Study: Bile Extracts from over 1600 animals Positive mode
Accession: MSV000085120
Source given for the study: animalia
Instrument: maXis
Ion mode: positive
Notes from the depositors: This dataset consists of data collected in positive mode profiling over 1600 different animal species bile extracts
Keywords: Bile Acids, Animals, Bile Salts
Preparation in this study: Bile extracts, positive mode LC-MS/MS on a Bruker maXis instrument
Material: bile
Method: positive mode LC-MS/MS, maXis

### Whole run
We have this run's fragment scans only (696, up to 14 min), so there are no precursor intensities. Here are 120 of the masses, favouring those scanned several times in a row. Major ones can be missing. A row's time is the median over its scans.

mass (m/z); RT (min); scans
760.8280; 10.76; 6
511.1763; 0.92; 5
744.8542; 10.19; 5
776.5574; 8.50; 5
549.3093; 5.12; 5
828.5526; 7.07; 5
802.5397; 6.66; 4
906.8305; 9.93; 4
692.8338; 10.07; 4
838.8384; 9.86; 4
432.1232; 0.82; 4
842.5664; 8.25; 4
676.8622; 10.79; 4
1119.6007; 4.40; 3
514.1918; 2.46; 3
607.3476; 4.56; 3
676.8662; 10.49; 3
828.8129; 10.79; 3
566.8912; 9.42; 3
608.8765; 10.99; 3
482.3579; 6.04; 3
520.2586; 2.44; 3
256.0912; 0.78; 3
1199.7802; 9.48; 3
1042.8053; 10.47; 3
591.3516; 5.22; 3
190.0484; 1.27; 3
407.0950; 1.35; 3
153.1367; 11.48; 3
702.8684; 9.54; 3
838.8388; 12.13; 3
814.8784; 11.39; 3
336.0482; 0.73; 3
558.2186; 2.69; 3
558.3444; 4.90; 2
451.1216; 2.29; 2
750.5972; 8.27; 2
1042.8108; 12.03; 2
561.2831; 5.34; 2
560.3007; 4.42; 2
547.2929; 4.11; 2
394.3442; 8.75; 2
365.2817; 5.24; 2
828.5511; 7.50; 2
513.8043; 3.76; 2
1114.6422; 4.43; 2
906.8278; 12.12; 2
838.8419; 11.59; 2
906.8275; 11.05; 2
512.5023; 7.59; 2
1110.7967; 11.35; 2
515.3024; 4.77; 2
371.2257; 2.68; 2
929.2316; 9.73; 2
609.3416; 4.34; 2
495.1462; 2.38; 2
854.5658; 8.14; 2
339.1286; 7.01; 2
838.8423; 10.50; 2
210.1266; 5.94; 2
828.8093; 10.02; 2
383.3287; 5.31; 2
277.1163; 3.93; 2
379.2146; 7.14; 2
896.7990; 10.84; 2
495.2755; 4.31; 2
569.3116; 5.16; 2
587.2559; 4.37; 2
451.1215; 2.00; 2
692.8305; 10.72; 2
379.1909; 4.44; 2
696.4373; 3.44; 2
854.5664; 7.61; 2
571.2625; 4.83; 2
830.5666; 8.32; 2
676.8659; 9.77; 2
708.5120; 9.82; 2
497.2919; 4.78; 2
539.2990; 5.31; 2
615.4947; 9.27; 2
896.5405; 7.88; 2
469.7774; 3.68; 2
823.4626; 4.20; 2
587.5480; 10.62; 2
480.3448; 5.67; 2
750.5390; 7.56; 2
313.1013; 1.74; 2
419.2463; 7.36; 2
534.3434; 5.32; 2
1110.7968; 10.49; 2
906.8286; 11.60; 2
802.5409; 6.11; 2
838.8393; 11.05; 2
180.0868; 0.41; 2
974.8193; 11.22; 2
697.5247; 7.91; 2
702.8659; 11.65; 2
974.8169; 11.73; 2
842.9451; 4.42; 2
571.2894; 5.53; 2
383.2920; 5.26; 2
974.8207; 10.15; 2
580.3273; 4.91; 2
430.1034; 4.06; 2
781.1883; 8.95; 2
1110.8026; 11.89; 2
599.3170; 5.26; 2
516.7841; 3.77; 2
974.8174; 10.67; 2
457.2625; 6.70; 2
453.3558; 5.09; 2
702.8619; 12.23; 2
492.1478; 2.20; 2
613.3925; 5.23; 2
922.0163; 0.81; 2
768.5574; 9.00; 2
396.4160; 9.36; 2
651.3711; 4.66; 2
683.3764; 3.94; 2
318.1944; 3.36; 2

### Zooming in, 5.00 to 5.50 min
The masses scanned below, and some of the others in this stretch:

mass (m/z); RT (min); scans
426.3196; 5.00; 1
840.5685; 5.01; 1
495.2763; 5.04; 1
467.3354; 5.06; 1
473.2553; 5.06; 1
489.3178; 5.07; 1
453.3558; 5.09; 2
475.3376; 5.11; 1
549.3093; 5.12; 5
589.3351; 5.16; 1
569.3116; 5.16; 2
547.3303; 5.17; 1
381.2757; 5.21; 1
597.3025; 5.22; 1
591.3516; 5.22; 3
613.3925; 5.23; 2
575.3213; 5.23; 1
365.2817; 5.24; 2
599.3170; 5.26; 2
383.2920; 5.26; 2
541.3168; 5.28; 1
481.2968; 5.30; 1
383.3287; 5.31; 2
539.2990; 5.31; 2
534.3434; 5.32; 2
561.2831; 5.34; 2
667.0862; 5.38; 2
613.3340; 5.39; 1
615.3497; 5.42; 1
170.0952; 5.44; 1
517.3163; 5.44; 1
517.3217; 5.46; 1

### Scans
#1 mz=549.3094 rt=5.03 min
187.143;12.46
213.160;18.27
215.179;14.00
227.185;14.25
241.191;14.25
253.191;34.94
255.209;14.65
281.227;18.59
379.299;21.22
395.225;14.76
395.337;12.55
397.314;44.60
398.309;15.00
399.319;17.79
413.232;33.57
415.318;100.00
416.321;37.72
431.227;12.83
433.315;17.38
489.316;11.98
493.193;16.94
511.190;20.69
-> The ion is C27H49O9S+. Much of the strong signal is not assigned to this ion.

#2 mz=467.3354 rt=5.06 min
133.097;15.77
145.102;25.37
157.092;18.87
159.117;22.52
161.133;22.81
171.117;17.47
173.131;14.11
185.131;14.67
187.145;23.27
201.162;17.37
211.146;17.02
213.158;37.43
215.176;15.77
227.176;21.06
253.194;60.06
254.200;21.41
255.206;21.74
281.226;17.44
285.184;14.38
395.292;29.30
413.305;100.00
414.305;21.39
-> Putatively Varanic acid (C27H46O6, [M+H]+): C12CCC(C(C)CCC(O)C(C)C(=O)O)C1(C)C(O)CC1C2C(O)CC2CC(O)CCC21C.
Peak assignments: 413.305 = C27H41O3+ (loss of 3 H2O); 395.292 = C27H39O2+; 253.194 = C19H25+; 211.146 = C16H19+; 201.162 = C15H21+; 185.131 = C14H17+; 173.131 = C13H17+; 171.117 = C13H15+; 161.133 = C12H17+; 159.117 = C12H15+; 145.102 = C11H13+

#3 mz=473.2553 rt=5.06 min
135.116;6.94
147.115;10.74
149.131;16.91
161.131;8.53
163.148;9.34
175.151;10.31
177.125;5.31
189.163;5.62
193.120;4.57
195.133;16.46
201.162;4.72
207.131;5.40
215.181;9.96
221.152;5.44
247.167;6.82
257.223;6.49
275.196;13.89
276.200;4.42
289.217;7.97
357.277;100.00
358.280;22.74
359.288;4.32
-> The ion is C24H41O7S+. Much of the strong signal is not assigned to this ion.

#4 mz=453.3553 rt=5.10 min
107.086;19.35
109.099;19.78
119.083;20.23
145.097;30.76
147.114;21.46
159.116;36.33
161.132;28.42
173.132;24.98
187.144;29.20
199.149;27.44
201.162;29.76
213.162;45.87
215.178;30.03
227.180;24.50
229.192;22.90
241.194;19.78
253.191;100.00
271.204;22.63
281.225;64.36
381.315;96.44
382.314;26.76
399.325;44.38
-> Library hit: CC(CO)C(O)CCC(C)C1CCC2C3C(O)CC4CC(O)CCC4(C)C3CC(O)C12C; C27H48O5; [M+H]+. (Steroids and steroid derivatives).
Peak assignments: 399.325 = C27H43O2+ (loss of 3 H2O); 381.315 = C27H41O+; 241.194 = C18H25+; 227.180 = C17H23+; 215.178 = C16H23+; 213.162 = C16H21+; 201.162 = C15H21+; 199.149 = C15H19+; 173.132 = C13H17+; 161.132 = C12H17+; 159.116 = C12H15+; 107.086 = C8H11+

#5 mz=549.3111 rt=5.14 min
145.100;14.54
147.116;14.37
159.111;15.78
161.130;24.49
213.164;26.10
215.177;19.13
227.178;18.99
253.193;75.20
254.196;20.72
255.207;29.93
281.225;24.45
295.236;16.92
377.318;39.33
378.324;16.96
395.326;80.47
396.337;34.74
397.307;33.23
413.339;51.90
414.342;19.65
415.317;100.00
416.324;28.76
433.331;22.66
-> The ion is C27H49O9S+. A better scan would help confirm this. Much of the strong signal is not assigned to this ion.

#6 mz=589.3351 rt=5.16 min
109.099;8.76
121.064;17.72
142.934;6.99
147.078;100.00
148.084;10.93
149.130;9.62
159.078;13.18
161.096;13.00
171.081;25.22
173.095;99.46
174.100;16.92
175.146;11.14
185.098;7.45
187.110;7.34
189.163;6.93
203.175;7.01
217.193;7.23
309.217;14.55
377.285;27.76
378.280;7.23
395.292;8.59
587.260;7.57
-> No annotation.

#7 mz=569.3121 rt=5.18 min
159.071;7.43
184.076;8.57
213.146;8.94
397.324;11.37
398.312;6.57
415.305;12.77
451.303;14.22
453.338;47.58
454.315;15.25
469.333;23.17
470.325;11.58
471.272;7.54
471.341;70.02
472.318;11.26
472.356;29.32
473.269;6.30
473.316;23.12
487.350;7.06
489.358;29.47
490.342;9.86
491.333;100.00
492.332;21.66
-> Best ion formula, uncertain: C28H50NaO8S+. A better scan would help confirm this. (p = 0.86).
Peak assignments: 491.333 = C27H48NaO6+ (loss of CH2O2S); 489.358 = C28H50NaO5+ (loss of SO3); 471.341 = C28H48NaO4+ (loss of H2O4S)

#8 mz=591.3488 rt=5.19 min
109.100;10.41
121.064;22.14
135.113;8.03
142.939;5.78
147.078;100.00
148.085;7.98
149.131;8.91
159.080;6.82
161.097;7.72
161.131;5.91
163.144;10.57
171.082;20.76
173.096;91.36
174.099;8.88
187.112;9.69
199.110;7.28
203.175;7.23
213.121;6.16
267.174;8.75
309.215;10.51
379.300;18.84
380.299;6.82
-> Best ion formula, uncertain: C33H51O9+. A better scan would help confirm this. (p = 0.77).
Peak assignments: 379.300 = C27H39O+; 267.174 = C19H23O+; 199.110 = C14H15O+; 187.112 = C13H15O+; 173.096 = C12H13O+; 171.082 = C12H11O+; 161.131 = C12H17+; 161.097 = C11H13O+; 159.080 = C11H11O+; 149.131 = C11H17+; 121.064 = C8H9O+; 109.100 = C8H13+

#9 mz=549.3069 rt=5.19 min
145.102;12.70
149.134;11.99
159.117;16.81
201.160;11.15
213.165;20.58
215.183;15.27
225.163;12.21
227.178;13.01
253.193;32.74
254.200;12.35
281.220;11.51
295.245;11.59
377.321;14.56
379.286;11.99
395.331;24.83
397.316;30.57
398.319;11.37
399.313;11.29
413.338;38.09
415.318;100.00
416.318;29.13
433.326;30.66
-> C27H49O9S+; most likely C27H48O9S as [M+H]+. No structure assigned. (p = 0.76). Likely class: Steroids and steroid derivatives. A better scan would help confirm this.
Peak assignments: 399.313 = C23H43O5+; 397.316 = C24H45O2S+; 295.245 = C19H35S+; 253.193 = C19H25+; 227.178 = C17H23+; 225.163 = C17H21+; 215.183 = C13H27S+; 159.117 = C12H15+; 145.102 = C11H13+
Structure candidates for C27H48O9S [M+H]+, most likely first: 5beta-scymnol sulfate, CC(CCC(O)C(CO)COS(=O)(=O)O)C1CCC2C3C(O)CC4CC(O)CCC4(C)C3CC(O)C12C (0.31); CC(CO)C(CCC(C)C1CCC2C3C(O)CC4CC(O)C(O)CC4(C)C3CC(O)C12C)OS(=O)(=O)O (0.16); something else (0.53)

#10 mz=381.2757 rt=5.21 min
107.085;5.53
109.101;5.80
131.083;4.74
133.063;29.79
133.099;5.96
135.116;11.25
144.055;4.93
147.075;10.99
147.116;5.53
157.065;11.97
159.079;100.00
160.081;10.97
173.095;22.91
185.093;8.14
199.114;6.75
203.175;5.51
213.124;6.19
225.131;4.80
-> By mass alone: 147.075 C5H11N2O3+, 107.085 C8H11+.

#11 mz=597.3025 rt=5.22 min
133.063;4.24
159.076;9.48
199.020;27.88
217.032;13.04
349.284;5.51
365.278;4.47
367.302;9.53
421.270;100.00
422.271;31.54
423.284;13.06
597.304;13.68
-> Best ion formula, uncertain: C31H49O9S+. Another ion of the same compound would help confirm this. (p = 0.64).
Peak assignments: 597.304 = C31H49O9S+ precursor; 421.270 = C28H37O3+; 199.020 = C12H7OS+; 133.063 = C9H9O+

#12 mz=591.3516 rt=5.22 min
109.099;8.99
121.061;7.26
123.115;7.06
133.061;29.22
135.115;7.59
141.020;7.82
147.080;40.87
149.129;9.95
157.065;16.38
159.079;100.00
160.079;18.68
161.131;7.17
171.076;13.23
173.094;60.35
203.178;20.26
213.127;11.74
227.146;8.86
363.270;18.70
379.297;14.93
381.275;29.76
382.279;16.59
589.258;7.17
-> Best ion formula, uncertain: C33H51O9+. A better scan would help confirm this. (p = 0.78).
Peak assignments: 381.275 = C26H37O2+; 379.297 = C27H39O+; 213.127 = C15H17O+; 203.178 = C15H23+; 159.079 = C11H11O+; 157.065 = C11H9O+; 147.080 = C10H11O+; 141.020 = C6H5O4+; 123.115 = C9H15+

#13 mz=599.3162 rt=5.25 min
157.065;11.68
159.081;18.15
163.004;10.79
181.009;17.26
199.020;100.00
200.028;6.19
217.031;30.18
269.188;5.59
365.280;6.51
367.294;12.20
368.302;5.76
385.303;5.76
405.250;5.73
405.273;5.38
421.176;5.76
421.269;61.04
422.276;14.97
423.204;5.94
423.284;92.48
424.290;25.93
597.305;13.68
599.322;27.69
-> Best ion formula, uncertain: C32H48NaO9+. A better scan would help confirm this. (p = 0.73).
Peak assignments: 599.322 = C32H48NaO9+ precursor; 423.284 = C26H40NaO3+; 423.204 = C22H31O8+; 421.269 = C26H38NaO3+; 405.273 = C26H38NaO2+; 405.250 = C20H37O8+; 385.303 = C24H42NaO2+; 367.294 = C24H40NaO+; 365.280 = C24H38NaO+; 217.031 = C6H10NaO7+; 199.020 = C6H8NaO6+; 181.009 = C6H6NaO5+; 159.081 = C11H11O+; 157.065 = C11H9O+

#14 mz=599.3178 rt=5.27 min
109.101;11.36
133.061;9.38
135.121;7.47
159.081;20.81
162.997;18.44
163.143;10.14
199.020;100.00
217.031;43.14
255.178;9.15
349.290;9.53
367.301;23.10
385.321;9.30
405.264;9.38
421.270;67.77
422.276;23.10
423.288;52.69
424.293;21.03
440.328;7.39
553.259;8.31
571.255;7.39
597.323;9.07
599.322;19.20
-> Best ion formula, uncertain: C32H48NaO9+. (p = 0.74).
Peak assignments: 599.322 = C32H48NaO9+ precursor; 367.301 = C26H39O+; 349.290 = C26H37+; 217.031 = C6H10NaO7+; 199.020 = C6H8NaO6+; 159.081 = C11H11O+; 133.061 = C7H10NaO+; 109.101 = C8H13+

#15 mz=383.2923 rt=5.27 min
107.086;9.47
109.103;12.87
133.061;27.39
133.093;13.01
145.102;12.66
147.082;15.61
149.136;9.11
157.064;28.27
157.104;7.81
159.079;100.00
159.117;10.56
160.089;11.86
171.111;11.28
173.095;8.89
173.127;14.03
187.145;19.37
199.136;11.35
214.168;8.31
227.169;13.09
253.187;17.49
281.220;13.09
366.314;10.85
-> Best ion formula, uncertain: C26H39O2+. (p = 0.54).
Peak assignments: 173.095 = C12H13O+; 159.117 = C12H15+; 159.079 = C11H11O+; 157.064 = C11H9O+; 147.082 = C10H11O+; 145.102 = C11H13+; 107.086 = C8H11+
Structure candidates for C26H38O2 [M+H]+, most likely first: CC(C)(O)CCCC1CC12CCC1C3CCc4cc(O)ccc4C3CCC12C (0.12); something else (0.88)

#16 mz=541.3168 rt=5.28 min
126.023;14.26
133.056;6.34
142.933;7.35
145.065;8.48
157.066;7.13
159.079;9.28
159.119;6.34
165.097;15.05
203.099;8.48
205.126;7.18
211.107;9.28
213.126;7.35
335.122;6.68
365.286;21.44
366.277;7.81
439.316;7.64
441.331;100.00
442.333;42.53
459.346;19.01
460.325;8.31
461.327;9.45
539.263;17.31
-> Best ion formula, uncertain: C29H47O9+. What was isolated is the M+2 isotope of that ion.

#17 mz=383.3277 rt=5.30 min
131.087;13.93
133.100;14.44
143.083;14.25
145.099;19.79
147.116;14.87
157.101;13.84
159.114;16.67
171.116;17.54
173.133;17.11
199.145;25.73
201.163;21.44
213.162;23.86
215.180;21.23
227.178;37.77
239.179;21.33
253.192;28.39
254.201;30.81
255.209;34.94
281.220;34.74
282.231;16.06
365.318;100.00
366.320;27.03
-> The ion is C27H43O+. (p = 1.00). Likely class: Steroids and steroid derivatives. May be an in-source fragment.
Peak assignments: 365.318 = C27H41+ (loss of H2O); 255.209 = C19H27+; 253.192 = C19H25+; 239.179 = C18H23+; 227.178 = C17H23+; 215.180 = C16H23+; 213.162 = C16H21+; 201.163 = C15H21+; 173.133 = C13H17+; 171.116 = C13H15+; 157.101 = C12H13+; 147.116 = C11H15+; 133.100 = C10H13+; 131.087 = C10H11+

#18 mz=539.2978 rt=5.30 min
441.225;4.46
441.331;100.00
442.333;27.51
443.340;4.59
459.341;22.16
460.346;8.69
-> C27H48NaO7S+; most likely C27H48O7S as [M+Na]+. No structure assigned. (p = 0.99).
Peak assignments: 459.341 = C27H48NaO4+ (loss of SO3); 443.340 = C25H47O6+ (loss of C2HNaOS); 441.331 = C27H46NaO3+ (loss of H2O4S); 441.225 = C21H38NaO6S+ (loss of C6H10O)

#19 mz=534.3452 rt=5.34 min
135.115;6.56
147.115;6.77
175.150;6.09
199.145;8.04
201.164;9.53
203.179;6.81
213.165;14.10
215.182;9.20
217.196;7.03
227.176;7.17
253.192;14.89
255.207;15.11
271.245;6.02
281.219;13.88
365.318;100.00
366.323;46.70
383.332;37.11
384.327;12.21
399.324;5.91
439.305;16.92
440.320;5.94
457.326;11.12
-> Comes out with scan 18, and the two masses fit one molecule, C27H48O7S, as [M+Na]+ there and [M+NH4]+ here. So this ion is probably C27H52NO7S+.

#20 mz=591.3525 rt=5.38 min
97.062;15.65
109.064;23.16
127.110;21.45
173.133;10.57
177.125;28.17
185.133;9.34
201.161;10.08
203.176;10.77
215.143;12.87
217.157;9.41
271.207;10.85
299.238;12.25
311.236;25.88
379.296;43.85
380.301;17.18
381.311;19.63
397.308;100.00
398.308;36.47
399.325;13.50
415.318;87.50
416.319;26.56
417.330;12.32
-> Best ion formula, uncertain: C33H51O9+. (p = 0.80).
Peak assignments: 415.318 = C27H43O3+; 399.325 = C27H43O2+; 397.308 = C27H41O2+; 381.311 = C27H41O+; 379.296 = C27H39O+; 311.236 = C22H31O+; 299.238 = C21H31O+; 271.207 = C19H27O+; 217.157 = C15H21O+; 215.143 = C15H19O+; 185.133 = C14H17+; 173.133 = C13H17+; 127.110 = C8H15O+; 109.064 = C7H9O+

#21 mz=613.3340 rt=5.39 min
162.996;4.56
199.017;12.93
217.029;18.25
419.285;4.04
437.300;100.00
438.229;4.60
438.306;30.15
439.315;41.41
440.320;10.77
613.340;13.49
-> Best ion formula, uncertain: C33H50NaO9+. (p = 0.77).
Peak assignments: 613.340 = C33H50NaO9+ precursor; 439.315 = C27H44NaO3+; 437.300 = C27H42NaO3+

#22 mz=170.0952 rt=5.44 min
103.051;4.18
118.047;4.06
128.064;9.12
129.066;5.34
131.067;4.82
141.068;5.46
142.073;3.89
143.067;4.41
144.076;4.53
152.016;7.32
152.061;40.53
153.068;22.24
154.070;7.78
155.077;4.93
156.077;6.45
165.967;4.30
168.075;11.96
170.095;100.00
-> Best ion formula, uncertain: C12H12N+. May be an in-source fragment.

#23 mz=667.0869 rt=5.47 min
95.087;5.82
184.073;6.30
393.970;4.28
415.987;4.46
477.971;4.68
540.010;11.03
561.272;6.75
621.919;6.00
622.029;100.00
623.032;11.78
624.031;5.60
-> Neutral losses: C2H7N to 622.029. By mass alone: 95.087 C7H11+.

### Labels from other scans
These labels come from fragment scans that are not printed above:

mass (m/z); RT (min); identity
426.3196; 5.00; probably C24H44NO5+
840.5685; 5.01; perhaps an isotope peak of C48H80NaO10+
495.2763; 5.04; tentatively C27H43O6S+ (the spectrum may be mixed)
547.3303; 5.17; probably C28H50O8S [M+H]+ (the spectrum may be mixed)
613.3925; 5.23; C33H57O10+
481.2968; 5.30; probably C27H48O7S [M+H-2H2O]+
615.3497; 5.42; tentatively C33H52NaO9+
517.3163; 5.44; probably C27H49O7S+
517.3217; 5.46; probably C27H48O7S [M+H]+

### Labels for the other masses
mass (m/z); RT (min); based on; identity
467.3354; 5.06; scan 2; putatively Varanic acid, C27H46O6 [M+H]+
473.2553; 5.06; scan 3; probably C24H41O7S+ (the spectrum may be mixed)
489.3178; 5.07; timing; probably [M+Na]+ of the molecule that gives 467.3354 (putatively Varanic acid)
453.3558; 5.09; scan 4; putatively CC(CO)C(O)CCC(C)C1CCC2C3C(O)CC4CC(O)CCC4(C)C3CC(O)C12C, C27H48O5 [M+H]+
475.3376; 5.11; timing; probably [M+Na]+ of the molecule that gives 453.3558 (C27H48O5)
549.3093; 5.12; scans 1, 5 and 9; probably C27H48O9S [M+H]+
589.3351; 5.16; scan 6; no label
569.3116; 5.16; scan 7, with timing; probably [M+Na]+ of the molecule that gives 547.3303 (C28H50O8S)
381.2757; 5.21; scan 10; no label
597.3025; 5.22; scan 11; tentatively C31H49O9S+
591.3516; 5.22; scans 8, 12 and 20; tentatively C33H51O9+
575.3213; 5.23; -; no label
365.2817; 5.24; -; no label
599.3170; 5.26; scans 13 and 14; tentatively C32H48NaO9+
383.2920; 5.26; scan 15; tentatively C26H39O2+
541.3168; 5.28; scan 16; perhaps an isotope peak of C29H47O9+
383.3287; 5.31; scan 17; C27H43O+
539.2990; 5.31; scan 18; probably C27H48O7S [M+Na]+
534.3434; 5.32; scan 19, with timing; probably [M+NH4]+ of the molecule that gives 539.2990 (C27H48O7S)
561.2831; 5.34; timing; probably [M+2Na-H]+ of the molecule that gives 539.2990 (C27H48O7S)
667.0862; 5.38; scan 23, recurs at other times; no label (perhaps background, or a peak's tail)
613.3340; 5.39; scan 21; tentatively C33H50NaO9+
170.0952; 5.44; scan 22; tentatively C12H12N+

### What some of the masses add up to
- At 5.06 min, 2 masses probably come from one molecule, putatively Varanic acid (C27H46O6): 467.3354 [M+H]+ and 489.3178 [M+Na]+.
- At 5.09 min, 2 masses probably come from one molecule, putatively CC(CO)C(O)CCC(C)C1CCC2C3C(O)CC4CC(O)CCC4(C)C3CC(O)C12C (C27H48O5): 453.3558 [M+H]+ and 475.3376 [M+Na]+.
- At 5.17 min, 2 masses probably come from one molecule, C28H50O8S: 547.3303 [M+H]+ and 569.3116 [M+Na]+.
- At 5.31 min, 3 masses probably come from one molecule, C27H48O7S: 539.2990 [M+Na]+, 534.3434 [M+NH4]+ and 561.2831 [M+2Na-H]+.